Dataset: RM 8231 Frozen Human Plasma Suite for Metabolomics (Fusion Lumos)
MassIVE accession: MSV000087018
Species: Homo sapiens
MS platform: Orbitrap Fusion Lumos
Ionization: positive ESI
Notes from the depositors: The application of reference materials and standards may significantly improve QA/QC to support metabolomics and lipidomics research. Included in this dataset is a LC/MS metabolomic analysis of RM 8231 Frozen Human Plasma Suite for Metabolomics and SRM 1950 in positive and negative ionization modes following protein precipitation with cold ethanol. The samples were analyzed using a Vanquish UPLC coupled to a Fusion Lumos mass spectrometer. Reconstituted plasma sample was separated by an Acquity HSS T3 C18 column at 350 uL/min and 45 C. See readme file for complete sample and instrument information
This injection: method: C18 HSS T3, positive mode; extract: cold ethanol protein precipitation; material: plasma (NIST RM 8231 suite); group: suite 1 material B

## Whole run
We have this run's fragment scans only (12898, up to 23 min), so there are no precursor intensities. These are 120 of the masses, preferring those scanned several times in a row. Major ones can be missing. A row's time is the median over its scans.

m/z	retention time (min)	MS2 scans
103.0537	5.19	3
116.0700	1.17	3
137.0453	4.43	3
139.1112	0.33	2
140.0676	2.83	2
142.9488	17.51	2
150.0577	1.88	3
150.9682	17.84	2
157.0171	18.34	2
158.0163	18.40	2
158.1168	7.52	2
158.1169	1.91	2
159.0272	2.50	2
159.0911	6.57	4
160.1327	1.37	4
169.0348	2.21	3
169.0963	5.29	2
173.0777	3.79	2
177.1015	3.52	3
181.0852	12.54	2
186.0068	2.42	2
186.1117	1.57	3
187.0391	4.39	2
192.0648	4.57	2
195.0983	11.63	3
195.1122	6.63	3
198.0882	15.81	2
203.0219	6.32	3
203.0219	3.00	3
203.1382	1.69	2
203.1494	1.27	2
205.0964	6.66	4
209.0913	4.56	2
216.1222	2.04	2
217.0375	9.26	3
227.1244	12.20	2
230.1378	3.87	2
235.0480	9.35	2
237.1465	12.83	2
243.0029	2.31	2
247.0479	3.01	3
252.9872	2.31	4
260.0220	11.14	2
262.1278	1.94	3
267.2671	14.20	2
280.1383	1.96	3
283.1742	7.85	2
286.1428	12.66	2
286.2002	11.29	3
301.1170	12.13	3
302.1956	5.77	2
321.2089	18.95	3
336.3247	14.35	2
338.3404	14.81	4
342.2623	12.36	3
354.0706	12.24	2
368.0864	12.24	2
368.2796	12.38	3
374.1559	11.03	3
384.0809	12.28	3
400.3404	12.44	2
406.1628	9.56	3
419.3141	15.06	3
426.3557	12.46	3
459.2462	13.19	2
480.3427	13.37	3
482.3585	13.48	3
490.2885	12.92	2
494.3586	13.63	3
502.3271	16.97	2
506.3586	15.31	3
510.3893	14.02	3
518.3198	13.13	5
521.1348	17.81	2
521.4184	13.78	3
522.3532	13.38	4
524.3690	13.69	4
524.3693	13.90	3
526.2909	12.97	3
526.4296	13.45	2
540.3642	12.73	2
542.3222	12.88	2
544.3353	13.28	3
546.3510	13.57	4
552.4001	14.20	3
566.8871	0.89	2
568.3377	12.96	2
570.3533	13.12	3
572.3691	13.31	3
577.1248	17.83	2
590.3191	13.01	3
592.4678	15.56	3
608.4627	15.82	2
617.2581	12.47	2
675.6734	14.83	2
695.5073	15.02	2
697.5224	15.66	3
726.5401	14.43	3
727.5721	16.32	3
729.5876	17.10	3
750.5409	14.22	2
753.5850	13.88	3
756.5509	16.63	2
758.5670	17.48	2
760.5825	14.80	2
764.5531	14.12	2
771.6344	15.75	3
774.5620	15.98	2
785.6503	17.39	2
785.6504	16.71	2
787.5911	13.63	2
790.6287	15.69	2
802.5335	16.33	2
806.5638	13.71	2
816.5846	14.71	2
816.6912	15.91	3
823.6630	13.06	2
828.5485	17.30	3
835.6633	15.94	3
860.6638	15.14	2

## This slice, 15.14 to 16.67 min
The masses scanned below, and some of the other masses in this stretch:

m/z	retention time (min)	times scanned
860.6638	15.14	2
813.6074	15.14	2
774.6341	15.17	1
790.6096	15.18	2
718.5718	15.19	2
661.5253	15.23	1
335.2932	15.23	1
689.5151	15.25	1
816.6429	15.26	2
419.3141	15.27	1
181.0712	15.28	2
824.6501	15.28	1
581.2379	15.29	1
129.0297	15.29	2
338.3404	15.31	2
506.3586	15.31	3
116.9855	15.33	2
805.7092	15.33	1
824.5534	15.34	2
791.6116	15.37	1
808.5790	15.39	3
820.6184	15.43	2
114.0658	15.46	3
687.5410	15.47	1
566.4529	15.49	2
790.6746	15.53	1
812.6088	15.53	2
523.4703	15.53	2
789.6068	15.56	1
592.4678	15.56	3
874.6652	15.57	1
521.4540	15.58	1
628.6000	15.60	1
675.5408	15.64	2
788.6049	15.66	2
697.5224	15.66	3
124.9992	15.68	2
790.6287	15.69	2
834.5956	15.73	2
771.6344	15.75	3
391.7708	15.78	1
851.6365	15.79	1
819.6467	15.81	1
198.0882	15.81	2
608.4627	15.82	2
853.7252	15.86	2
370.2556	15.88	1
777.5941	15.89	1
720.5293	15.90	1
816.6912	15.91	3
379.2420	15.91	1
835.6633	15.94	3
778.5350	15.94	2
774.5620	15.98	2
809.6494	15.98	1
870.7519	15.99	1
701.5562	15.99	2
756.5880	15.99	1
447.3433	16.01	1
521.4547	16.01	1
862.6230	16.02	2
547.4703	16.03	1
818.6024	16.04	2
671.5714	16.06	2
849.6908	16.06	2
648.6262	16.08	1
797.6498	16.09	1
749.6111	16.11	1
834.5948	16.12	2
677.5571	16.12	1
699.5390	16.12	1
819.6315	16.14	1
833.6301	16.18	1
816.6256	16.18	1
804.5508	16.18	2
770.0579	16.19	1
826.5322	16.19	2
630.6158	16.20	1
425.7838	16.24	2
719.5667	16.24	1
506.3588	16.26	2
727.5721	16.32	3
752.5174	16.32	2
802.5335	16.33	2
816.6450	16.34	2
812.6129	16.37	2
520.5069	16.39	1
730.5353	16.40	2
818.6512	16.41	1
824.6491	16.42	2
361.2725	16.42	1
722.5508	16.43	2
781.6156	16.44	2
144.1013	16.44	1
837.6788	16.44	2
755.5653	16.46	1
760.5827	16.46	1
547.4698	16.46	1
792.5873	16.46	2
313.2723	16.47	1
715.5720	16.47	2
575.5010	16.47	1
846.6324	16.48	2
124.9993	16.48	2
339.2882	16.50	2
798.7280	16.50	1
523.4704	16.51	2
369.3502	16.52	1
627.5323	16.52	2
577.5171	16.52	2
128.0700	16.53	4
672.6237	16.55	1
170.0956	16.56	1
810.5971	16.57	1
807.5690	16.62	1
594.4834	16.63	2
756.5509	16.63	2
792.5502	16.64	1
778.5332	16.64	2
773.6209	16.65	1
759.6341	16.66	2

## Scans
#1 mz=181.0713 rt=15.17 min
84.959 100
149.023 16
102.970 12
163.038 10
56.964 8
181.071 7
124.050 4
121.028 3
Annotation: Ion formula probably C7H9N4O2+. A better scan would help confirm this. Some main peaks are unassigned, so the spectrum may be mixed.

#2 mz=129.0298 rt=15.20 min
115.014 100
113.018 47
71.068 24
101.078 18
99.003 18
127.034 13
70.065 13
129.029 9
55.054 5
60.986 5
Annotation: Likely magnesium adduct ion: MgC6H5N2+. (p = 0.91)

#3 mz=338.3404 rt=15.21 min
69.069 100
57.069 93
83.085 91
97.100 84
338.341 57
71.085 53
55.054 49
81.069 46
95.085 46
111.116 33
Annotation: Likely formula C22H43NO ([M+H]+, ion C22H44NO+). (p = 0.94). Likely class: Fatty Acyls.
Peak assignments: 338.341: C22H44NO+ (precursor); 111.116: C8H15+; 97.100: C7H13+; 95.085: C7H11+; 83.085: C6H11+; 81.069: C6H9+; 71.085: C5H11+; 69.069: C5H9+; 57.069: C4H9+; 55.054: C4H7+

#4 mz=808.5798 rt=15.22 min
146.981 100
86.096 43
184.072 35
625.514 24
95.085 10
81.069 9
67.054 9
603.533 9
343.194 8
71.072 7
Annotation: Likely formula C44H84NO8P ([M+Na]+, ion C44H84NNaO8P+). (p = 0.74). Likely class: Glycerophospholipids.
Peak assignments: 146.981: C2H5NaO4P+; 95.085: C7H11+; 86.096: C5H12N+; 81.069: C6H9+; 67.054: C5H7+

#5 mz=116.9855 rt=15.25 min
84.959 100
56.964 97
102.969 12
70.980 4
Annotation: Reads as inorganic or metal-containing ion. (p = 0.80)

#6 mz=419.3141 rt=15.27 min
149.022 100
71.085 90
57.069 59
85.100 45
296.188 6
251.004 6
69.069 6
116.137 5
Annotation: Candidate ion formulas, none certain: C26H43O4+ 0.89. Top candidate: [M+H]+ of C26H42O4. If C26H43O4+: fragments: 149.022 C8H5O3+, 85.100 C6H13+, 71.085 C5H11+, 69.069 C5H9+, 57.069 C4H9+.

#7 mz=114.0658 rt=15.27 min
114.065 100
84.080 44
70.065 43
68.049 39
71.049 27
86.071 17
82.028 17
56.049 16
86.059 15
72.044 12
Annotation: Likely formula C4H7N3O ([M+H]+, ion C4H8N3O+).

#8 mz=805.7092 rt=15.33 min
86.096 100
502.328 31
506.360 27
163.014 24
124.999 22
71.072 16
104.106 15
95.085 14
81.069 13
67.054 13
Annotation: By mass alone: 104.106 C5H14NO+, 95.085 C7H11+, 86.096 C5H12N+, 81.069 C6H9+, 67.054 C5H7+.

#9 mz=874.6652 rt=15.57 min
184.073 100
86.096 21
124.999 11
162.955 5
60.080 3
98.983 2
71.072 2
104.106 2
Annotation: Lipid: PC O-44:7 (C52H92NO7P, [M+H]+).
Peak assignments: 184.073: C5H15NO4P+; 124.999: C2H6O4P+; 86.096: C5H12N+

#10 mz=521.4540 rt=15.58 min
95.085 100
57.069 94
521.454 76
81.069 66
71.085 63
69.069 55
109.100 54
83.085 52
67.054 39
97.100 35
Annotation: Likely formula C33H62O5 ([M+H-H2O]+, ion C33H61O4+). (p = 0.92). Likely class: Glycerolipids.
Peak assignments: 521.454: C33H61O4+ (precursor); 109.100: C8H13+; 97.100: C7H13+; 95.085: C7H11+; 83.085: C6H11+; 81.069: C6H9+; 71.085: C5H11+; 69.069: C5H9+; 67.054: C5H7+; 57.069: C4H9+

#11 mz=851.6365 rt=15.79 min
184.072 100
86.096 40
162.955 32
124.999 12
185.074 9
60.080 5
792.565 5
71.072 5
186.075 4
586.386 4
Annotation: [M+K]+ of SM 42:2;O2, C47H93N2O6P. This ion alone may not settle the call. (p = 0.93).
Peak assignments: 162.955: C2H5KO4P+; 86.096: C5H12N+; 60.080: C3H10N+

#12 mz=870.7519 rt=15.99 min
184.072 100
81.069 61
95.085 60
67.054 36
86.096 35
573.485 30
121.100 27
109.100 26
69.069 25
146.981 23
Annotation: Level 4: C55H100NO6+.
Peak assignments: 573.485: C37H65O4+; 121.100: C9H13+; 109.100: C8H13+; 95.085: C7H11+; 86.096: C5H12N+; 81.069: C6H9+; 69.069: C5H9+; 67.054: C5H7+

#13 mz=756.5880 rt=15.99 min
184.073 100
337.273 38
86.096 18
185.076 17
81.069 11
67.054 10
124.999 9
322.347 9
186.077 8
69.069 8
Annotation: The ion is C43H83NO7P+. (p = 0.94). Likely class: Glycerophospholipids.
Peak assignments: 337.273: C24H35N+•; 184.073: C5H15NO4P+; 124.999: C2H6O4P+; 86.096: C5H12N+; 81.069: C6H9+; 69.069: C5H9+; 67.054: C5H7+

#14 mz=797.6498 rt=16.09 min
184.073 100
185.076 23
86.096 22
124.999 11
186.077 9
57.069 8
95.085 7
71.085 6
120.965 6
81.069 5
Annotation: [M+H]+ of SM 41:3;O2, C46H89N2O6P. A better scan would help confirm this. (p = 0.91).
Peak assignments: 184.073: C5H15NO4P+; 124.999: C2H6O4P+; 95.085: C7H11+; 86.096: C5H12N+; 81.069: C6H9+; 71.085: C5H11+; 57.069: C4H9+

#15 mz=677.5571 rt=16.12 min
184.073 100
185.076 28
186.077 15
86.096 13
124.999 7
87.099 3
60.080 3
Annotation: Level 3: SM 32:0;O2 | C37H77N2O6P | [M+H]+.
Peak assignments: 184.073: C5H15NO4P+; 124.999: C2H6O4P+; 86.096: C5H12N+

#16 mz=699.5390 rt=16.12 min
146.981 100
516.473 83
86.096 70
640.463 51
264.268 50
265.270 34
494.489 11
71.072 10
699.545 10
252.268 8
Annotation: Appears at about the same time as scan 15, and the two masses fit one molecule, C37H77N2O6P, as [M+H]+ there and [M+Na]+ here. That would make the ion C37H77N2NaO6P+.
Peak assignments: 640.463: C34H68NNaO6P+ loss of C3H9N; 494.489: C32H64NO2+; 264.268: C18H34N+; 146.981: C2H5NaO4P+; 86.096: C5H12N+

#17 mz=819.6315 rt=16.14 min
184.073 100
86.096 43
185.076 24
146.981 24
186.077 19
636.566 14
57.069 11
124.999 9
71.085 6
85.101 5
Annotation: Appears at about the same time as scan 14, and the two masses fit one molecule, C46H89N2O6P, as [M+H]+ there and [M+Na]+ here. That would make the ion C46H89N2NaO6P+.
Peak assignments: 146.981: C2H5NaO4P+; 86.096: C5H12N+; 85.101: C6H13+; 71.085: C5H11+; 57.069: C4H9+

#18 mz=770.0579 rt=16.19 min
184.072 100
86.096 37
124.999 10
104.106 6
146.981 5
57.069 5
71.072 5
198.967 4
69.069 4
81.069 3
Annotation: By mass alone: 104.106 C5H14NO+, 86.096 C5H12N+.

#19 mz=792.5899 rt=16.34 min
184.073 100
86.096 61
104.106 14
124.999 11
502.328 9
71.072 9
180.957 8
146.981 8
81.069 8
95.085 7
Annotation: Likely the lipid PC O-38:6 (C46H82NO7P, [M+H]+). (p = 0.85).
Peak assignments: 184.073: C5H15NO4P+; 124.999: C2H6O4P+; 104.106: C5H14NO+; 95.085: C7H11+; 86.096: C5H12N+; 81.069: C6H9+

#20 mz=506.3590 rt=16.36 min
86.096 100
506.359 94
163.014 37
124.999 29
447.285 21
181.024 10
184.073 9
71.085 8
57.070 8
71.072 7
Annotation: The ion is C26H53NO6P+. (p = 1.00). Likely class: Glycerophospholipids.
Peak assignments: 506.359: C26H53NO6P+ (precursor); 184.073: C5H15NO4P+; 181.024: C5H10O5P+; 163.014: C5H8O4P+; 124.999: C2H6O4P+; 86.096: C5H12N+; 71.085: C5H11+; 57.070: C4H9+

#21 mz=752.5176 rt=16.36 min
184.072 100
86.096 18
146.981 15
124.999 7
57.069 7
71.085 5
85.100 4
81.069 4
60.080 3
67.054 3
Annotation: The ion is C40H76NNaO8P+. (p = 0.96). Likely class: Glycerophospholipids. This ion alone may not settle the call.
Peak assignments: 146.981: C2H5NaO4P+; 86.096: C5H12N+; 85.100: C6H13+; 81.069: C6H9+; 71.085: C5H11+; 57.069: C4H9+

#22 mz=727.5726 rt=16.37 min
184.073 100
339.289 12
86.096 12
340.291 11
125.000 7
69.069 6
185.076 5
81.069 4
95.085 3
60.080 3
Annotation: Lipid: SM 36:3;O2 (C41H79N2O6P, [M+H]+).
Peak assignments: 184.073: C5H15NO4P+; 125.000: C2H6O4P+; 86.096: C5H12N+; 81.069: C6H9+; 69.069: C5H9+

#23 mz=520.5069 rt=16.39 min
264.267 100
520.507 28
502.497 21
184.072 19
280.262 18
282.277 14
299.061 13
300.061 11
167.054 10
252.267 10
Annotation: Level 3: Cer 18:1;O2/16:0 | C34H67NO3 | [M+H-H2O]+.
Peak assignments: 520.507: C34H66NO2+ (precursor); 282.277: C18H36NO+; 280.262: C18H34NO+; 264.267: C18H34N+; 252.267: C17H34N+

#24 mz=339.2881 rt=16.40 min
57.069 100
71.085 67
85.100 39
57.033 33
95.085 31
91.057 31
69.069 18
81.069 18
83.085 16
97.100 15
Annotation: The ion is C21H39O3+. (p = 1.00).
Peak assignments: 97.100: C7H13+; 95.085: C7H11+; 85.100: C6H13+; 83.085: C6H11+; 81.069: C6H9+; 71.085: C5H11+; 69.069: C5H9+; 57.069: C4H9+; 57.033: C3H5O+

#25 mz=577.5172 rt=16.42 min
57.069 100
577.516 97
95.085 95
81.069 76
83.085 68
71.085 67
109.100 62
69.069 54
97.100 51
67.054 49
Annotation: Ion formula probably C37H69O4+.
Peak assignments: 577.516: C37H69O4+ (precursor); 109.100: C8H13+; 97.100: C7H13+; 95.085: C7H11+; 83.085: C6H11+; 81.069: C6H9+; 71.085: C5H11+; 69.069: C5H9+; 67.054: C5H7+; 57.069: C4H9+

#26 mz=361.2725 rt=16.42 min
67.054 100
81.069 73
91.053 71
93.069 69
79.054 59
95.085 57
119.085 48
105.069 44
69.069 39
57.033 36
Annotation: The ion is C23H37O3+. (p = 1.00).
Peak assignments: 119.085: C9H11+; 105.069: C8H9+; 95.085: C7H11+; 93.069: C7H9+; 91.053: C7H7+; 81.069: C6H9+; 79.054: C6H7+; 69.069: C5H9+; 67.054: C5H7+; 57.033: C3H5O+

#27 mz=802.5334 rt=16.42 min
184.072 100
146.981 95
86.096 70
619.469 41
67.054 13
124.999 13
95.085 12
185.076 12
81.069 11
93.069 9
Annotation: The ion is C44H78NNaO8P+. (p = 0.97). Likely class: Glycerophospholipids.
Peak assignments: 619.469: C41H63O4+; 146.981: C2H5NaO4P+; 95.085: C7H11+; 93.069: C7H9+; 86.096: C5H12N+; 81.069: C6H9+; 67.054: C5H7+

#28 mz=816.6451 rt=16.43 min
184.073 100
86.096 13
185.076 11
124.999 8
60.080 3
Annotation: Lipid: PC 38:1 (C46H90NO8P, [M+H]+).
Peak assignments: 184.073: C5H15NO4P+; 124.999: C2H6O4P+; 86.096: C5H12N+

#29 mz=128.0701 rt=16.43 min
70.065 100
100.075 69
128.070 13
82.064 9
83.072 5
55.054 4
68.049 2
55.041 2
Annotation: The ion is C6H10NO2+. (p = 0.99).
Peak assignments: 128.070: C6H10NO2+ (precursor); 100.075: C5H10NO+ loss of CO; 82.064: C5H8N+ loss of CH2O2; 70.065: C4H8N+ loss of C2H2O2; 55.054: C4H7+ loss of C2H3NO2
Chance of each structure for C6H9NO2 [M+H]+: 5,6,7,7a-tetrahydro-3H-pyrrolo[1,2-c][1,3]oxazol-1-one, O=C1OCN2CCCC12: 0.21; none of these: 0.79

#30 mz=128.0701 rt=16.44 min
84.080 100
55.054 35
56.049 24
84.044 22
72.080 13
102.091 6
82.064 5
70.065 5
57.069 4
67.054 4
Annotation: The ion is C6H10NO2+. (p = 0.99).
Peak assignments: 84.080: C5H10N+ loss of CO2; 84.044: C4H6NO+ loss of C2H4O; 82.064: C5H8N+ loss of CH2O2; 72.080: C4H10N+ loss of C2O2; 70.065: C4H8N+ loss of C2H2O2; 67.054: C5H7+ loss of CH3NO2; 57.069: C4H9+ loss of C2HNO2; 56.049: C3H6N+ loss of C3H4O2; 55.054: C4H7+ loss of C2H3NO2

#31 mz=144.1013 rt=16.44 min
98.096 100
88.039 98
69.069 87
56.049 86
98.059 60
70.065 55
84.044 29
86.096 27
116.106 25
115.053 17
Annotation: The ion is C7H14NO2+. (p = 0.99).
Peak assignments: 116.106: C6H14NO+ loss of CO; 98.096: C6H12N+ loss of CH2O2; 98.059: C5H8NO+ loss of C2H6O; 88.039: C3H6NO2+ loss of C4H8; 86.096: C5H12N+ loss of C2H2O2; 84.044: C4H6NO+ loss of C3H8O; 70.065: C4H8N+ loss of C3H6O2; 69.069: C5H9+ loss of C2H5NO2; 56.049: C3H6N+ loss of C4H8O2

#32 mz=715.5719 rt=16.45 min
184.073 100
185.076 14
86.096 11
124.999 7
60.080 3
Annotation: [M+H]+ of SM 35:2;O2, C40H79N2O6P (rule-based lipid annotation).
Peak assignments: 184.073: C5H15NO4P+; 124.999: C2H6O4P+; 86.096: C5H12N+

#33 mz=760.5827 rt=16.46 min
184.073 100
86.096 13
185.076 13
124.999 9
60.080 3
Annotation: Fragments are those of a phosphatidylcholine. Mass fits PC 34:1, C42H82NO8P, as [M+H]+.
Peak assignments: 184.073: C5H15NO4P+; 124.999: C2H6O4P+; 86.096: C5H12N+

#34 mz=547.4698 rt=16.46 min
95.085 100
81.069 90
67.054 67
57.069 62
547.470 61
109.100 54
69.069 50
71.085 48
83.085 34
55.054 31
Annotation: Likely formula C35H64O5 ([M+H-H2O]+, ion C35H63O4+). (p = 0.93). Likely class: Glycerolipids.
Peak assignments: 547.470: C35H63O4+ (precursor); 109.100: C8H13+; 95.085: C7H11+; 83.085: C6H11+; 81.069: C6H9+; 71.085: C5H11+; 69.069: C5H9+; 67.054: C5H7+; 57.069: C4H9+; 55.054: C4H7+

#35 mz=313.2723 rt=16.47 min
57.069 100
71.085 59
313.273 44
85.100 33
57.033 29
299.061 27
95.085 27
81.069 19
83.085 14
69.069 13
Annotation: [M+H-H2O]+ of MG 16:0, C19H38O4. (p = 0.91).
Peak assignments: 313.273: C19H37O3+ (precursor); 95.085: C7H11+; 85.100: C6H13+; 83.085: C6H11+; 81.069: C6H9+; 71.085: C5H11+; 69.069: C5H9+; 57.069: C4H9+; 57.033: C3H5O+

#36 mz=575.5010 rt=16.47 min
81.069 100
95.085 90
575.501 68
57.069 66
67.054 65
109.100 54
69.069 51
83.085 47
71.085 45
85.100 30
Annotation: Likely formula C37H68O5 ([M+H-H2O]+, ion C37H67O4+). (p = 0.95). Likely class: Glycerolipids.
Peak assignments: 575.501: C37H67O4+ (precursor); 109.100: C8H13+; 95.085: C7H11+; 85.100: C6H13+; 83.085: C6H11+; 81.069: C6H9+; 71.085: C5H11+; 69.069: C5H9+; 67.054: C5H7+; 57.069: C4H9+

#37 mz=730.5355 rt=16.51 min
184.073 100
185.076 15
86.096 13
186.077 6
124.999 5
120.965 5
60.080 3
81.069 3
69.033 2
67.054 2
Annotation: phosphatidylcholine; PC 32:2; C40H76NO8P; [M+H]+.
Peak assignments: 184.073: C5H15NO4P+; 124.999: C2H6O4P+; 86.096: C5H12N+

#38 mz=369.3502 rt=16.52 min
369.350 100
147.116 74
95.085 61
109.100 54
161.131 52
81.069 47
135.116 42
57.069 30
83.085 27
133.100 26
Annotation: The ion is C27H45+. (p = 1.00). Likely class: Steroids and steroid derivatives.
Peak assignments: 369.350: C27H45+ (precursor); 161.131: C12H17+; 147.116: C11H15+; 135.116: C10H15+; 133.100: C10H13+; 109.100: C8H13+; 95.085: C7H11+; 83.085: C6H11+; 81.069: C6H9+; 57.069: C4H9+

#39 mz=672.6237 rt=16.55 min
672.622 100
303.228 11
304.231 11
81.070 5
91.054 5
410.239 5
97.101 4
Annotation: A weak lead: Cer 42:1;O2, C42H83NO3, [M+Na]+. This ion alone may not settle the call. (p = 0.69).
Peak assignments: 672.622: C42H83NNaO3+ (precursor); 303.228: C18H32NaO2+; 97.101: C7H13+; 91.054: C7H7+; 81.070: C6H9+

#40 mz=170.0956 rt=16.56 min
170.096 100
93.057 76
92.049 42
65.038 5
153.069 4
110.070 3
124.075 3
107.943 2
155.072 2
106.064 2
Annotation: The ion is C12H12N+. (p = 1.00). Likely class: Benzene and substituted derivatives.
Peak assignments: 170.096: C12H12N+ (precursor); 153.069: C12H9+ loss of NH3; 93.057: C6H7N+•; 92.049: C6H6N+ loss of C6H6; 65.038: C5H5+

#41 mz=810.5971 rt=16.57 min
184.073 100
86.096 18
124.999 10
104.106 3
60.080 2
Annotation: phosphatidylcholine; PC 38:4; C46H84NO8P; [M+H]+.
Peak assignments: 184.073: C5H15NO4P+; 124.999: C2H6O4P+; 86.096: C5H12N+

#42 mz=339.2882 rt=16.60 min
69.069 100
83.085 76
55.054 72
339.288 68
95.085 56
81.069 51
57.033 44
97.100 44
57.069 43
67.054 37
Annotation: Likely formula C21H40O4 ([M+H-H2O]+, ion C21H39O3+). (p = 0.98). Likely class: Glycerolipids.
Peak assignments: 339.288: C21H39O3+ (precursor); 97.100: C7H13+; 95.085: C7H11+; 83.085: C6H11+; 81.069: C6H9+; 69.069: C5H9+; 67.054: C5H7+; 57.069: C4H9+; 57.033: C3H5O+; 55.054: C4H7+

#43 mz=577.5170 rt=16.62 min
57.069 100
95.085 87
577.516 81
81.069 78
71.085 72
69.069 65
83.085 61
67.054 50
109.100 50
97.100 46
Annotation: Ion formula probably C37H69O4+.
Peak assignments: 577.516: C37H69O4+ (precursor); 109.100: C8H13+; 97.100: C7H13+; 95.085: C7H11+; 83.085: C6H11+; 81.069: C6H9+; 71.085: C5H11+; 69.069: C5H9+; 67.054: C5H7+; 57.069: C4H9+

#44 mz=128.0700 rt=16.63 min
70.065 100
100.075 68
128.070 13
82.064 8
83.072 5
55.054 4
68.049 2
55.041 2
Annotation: The ion is C6H10NO2+. (p = 0.99).
Peak assignments: 128.070: C6H10NO2+ (precursor); 100.075: C5H10NO+ loss of CO; 82.064: C5H8N+ loss of CH2O2; 70.065: C4H8N+ loss of C2H2O2; 55.054: C4H7+ loss of C2H3NO2
Chance of each structure for C6H9NO2 [M+H]+: 5,6,7,7a-tetrahydro-3H-pyrrolo[1,2-c][1,3]oxazol-1-one, O=C1OCN2CCCC12: 0.21; none of these: 0.79

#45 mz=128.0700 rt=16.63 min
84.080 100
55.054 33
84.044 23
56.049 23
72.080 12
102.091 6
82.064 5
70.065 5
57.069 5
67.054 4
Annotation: The ion is C6H10NO2+. (p = 0.99).
Peak assignments: 84.080: C5H10N+ loss of CO2; 84.044: C4H6NO+ loss of C2H4O; 82.064: C5H8N+ loss of CH2O2; 72.080: C4H10N+ loss of C2O2; 70.065: C4H8N+ loss of C2H2O2; 67.054: C5H7+ loss of CH3NO2; 57.069: C4H9+ loss of C2HNO2; 56.049: C3H6N+ loss of C3H4O2; 55.054: C4H7+ loss of C2H3NO2

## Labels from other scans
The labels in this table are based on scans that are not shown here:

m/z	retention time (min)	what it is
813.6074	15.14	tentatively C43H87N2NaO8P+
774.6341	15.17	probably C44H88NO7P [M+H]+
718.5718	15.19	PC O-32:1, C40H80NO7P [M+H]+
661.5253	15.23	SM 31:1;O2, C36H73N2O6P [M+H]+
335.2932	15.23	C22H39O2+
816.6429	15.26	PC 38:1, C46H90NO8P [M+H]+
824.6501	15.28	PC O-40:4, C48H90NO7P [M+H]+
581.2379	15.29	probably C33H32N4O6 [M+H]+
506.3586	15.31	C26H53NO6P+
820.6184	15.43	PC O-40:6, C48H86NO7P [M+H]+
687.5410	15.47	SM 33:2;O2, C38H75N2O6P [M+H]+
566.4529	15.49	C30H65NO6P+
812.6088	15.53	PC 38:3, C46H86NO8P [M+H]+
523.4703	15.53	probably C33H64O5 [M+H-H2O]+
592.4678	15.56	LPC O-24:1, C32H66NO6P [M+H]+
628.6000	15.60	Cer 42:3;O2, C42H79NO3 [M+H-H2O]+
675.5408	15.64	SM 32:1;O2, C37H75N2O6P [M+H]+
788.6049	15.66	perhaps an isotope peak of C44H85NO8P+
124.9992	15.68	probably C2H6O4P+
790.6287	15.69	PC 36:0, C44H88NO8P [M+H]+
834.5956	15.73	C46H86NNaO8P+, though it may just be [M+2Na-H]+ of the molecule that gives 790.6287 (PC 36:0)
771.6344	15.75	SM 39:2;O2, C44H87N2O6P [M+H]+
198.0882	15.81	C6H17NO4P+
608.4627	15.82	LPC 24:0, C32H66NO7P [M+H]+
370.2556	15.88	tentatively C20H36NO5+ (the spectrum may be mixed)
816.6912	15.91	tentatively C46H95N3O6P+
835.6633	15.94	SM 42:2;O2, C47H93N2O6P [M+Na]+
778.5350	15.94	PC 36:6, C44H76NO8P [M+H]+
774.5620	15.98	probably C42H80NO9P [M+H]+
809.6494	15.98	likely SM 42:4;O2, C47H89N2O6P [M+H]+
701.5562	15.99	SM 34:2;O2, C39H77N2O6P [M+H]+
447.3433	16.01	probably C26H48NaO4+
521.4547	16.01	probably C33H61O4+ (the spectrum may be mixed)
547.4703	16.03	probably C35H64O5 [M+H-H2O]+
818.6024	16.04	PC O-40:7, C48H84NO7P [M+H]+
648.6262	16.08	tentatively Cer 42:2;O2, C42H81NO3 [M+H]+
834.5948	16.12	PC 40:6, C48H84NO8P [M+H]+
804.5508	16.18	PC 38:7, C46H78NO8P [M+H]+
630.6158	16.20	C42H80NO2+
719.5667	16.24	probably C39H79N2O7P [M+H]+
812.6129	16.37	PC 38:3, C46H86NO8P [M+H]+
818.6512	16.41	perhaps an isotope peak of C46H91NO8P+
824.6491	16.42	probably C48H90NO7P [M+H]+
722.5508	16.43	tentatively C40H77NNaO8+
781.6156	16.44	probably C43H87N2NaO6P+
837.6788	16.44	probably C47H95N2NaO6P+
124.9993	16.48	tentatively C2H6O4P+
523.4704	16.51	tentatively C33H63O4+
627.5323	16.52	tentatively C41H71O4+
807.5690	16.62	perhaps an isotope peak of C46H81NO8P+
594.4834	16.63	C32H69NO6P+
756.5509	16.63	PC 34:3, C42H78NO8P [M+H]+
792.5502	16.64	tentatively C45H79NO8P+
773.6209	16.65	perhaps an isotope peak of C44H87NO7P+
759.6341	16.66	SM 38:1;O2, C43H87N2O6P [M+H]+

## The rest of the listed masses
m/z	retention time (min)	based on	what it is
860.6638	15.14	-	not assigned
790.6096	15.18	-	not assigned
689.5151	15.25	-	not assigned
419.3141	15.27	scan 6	not assigned
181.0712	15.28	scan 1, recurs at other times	tentatively C7H9N4O2+ (the spectrum may be mixed) (perhaps background, or a peak's tail)
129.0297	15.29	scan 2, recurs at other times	probably a magnesium adduct ion (perhaps background, or a peak's tail)
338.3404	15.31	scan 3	probably C22H43NO [M+H]+
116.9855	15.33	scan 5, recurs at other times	probably an inorganic or metal-containing ion (perhaps background, or a peak's tail)
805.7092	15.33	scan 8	not assigned
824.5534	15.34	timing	probably [M+K]+ of the molecule that gives 808.5790 (C44H84NO8P)
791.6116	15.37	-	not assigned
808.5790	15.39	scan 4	probably C44H84NO8P [M+Na]+
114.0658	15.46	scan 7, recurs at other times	probably C4H7N3O [M+H]+ (perhaps background, or a peak's tail)
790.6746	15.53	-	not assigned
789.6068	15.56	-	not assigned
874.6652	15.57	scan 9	PC O-44:7, C52H92NO7P [M+H]+
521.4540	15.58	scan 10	probably C33H62O5 [M+H-H2O]+
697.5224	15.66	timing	probably [M+Na]+ of the molecule that gives 675.5408 (SM 32:1;O2)
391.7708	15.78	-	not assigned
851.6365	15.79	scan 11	likely SM 42:2;O2, C47H93N2O6P [M+K]+
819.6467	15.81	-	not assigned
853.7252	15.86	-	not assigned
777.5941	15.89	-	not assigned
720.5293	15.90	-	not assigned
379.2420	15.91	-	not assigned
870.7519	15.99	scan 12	C55H100NO6+
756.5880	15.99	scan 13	C43H83NO7P+
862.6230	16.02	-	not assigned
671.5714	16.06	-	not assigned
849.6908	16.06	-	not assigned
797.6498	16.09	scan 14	likely SM 41:3;O2, C46H89N2O6P [M+H]+
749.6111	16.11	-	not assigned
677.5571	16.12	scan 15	SM 32:0;O2, C37H77N2O6P [M+H]+
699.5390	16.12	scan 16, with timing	probably [M+Na]+ of the molecule that gives 677.5571 (SM 32:0;O2)
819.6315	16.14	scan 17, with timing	probably [M+Na]+ of the molecule that gives 797.6498 (likely SM 41:3;O2)
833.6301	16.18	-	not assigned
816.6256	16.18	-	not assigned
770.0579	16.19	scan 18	not assigned
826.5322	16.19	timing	probably [M+Na]+ of the molecule that gives 804.5508 (PC 38:7)
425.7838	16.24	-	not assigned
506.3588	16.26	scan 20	C26H53NO6P+
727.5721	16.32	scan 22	SM 36:3;O2, C41H79N2O6P [M+H]+
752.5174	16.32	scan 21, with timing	probably [M+Na]+ of the molecule that gives 730.5353 (PC 32:2)
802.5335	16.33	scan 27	C44H78NNaO8P+
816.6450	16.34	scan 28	PC 38:1, C46H90NO8P [M+H]+
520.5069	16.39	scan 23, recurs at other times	Cer 18:1;O2/16:0, C34H67NO3 [M+H-H2O]+ (perhaps background, or a peak's tail)
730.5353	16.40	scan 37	PC 32:2, C40H76NO8P [M+H]+
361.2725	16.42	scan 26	C23H37O3+
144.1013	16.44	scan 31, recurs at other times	C7H14NO2+ (perhaps background, or a peak's tail)
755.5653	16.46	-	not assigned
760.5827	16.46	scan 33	PC 34:1, C42H82NO8P [M+H]+
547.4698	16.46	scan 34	probably C35H64O5 [M+H-H2O]+
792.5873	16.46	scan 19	likely PC O-38:6, C46H82NO7P [M+H]+
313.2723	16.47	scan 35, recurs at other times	MG 16:0, C19H38O4 [M+H-H2O]+ (perhaps background, or a peak's tail)
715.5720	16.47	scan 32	SM 35:2;O2, C40H79N2O6P [M+H]+
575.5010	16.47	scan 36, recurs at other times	probably C37H68O5 [M+H-H2O]+ (perhaps background, or a peak's tail)
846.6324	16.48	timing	probably [M+Na]+ of the molecule that gives 824.6491 (C48H90NO7P)
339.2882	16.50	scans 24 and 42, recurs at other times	probably C21H40O4 [M+H-H2O]+ (perhaps background, or a peak's tail)
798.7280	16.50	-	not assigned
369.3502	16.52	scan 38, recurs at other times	C27H45+ (perhaps background, or a peak's tail)
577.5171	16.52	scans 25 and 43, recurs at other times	tentatively C37H69O4+ (perhaps background, or a peak's tail)
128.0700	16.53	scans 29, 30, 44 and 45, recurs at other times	C6H10NO2+ (perhaps background, or a peak's tail)
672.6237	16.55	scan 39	tentatively Cer 42:1;O2, C42H83NO3 [M+Na]+
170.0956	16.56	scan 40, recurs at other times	C12H12N+ (perhaps background, or a peak's tail)
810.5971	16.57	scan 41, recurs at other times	PC 38:4, C46H84NO8P [M+H]+ (perhaps background, or a peak's tail)
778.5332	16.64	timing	probably [M+Na]+ of the molecule that gives 756.5509 (PC 34:3)

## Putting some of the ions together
- At 15.39 min, 2 masses probably come from one molecule, C44H84NO8P: 808.5790 [M+Na]+ and 824.5534 [M+K]+.
- At 15.64 min, 2 masses probably come from one molecule, SM 32:1;O2 (C37H75N2O6P): 675.5408 [M+H]+ and 697.5224 [M+Na]+.
- At 16.09 min, 2 masses probably come from one molecule, likely SM 41:3;O2 (C46H89N2O6P): 797.6498 [M+H]+ and 819.6315 [M+Na]+.
- At 16.12 min, 2 masses probably come from one molecule, SM 32:0;O2 (C37H77N2O6P): 677.5571 [M+H]+ and 699.5390 [M+Na]+.
- At 16.18 min, 2 masses probably come from one molecule, PC 38:7 (C46H78NO8P): 804.5508 [M+H]+ and 826.5322 [M+Na]+.
- At 16.40 min, 2 masses probably come from one molecule, PC 32:2 (C40H76NO8P): 730.5353 [M+H]+ and 752.5174 [M+Na]+.
- At 16.42 min, 2 masses probably come from one molecule, C48H90NO7P: 824.6491 [M+H]+ and 846.6324 [M+Na]+.
- At 16.63 min, 2 masses probably come from one molecule, PC 34:3 (C42H78NO8P): 756.5509 [M+H]+ and 778.5332 [M+Na]+.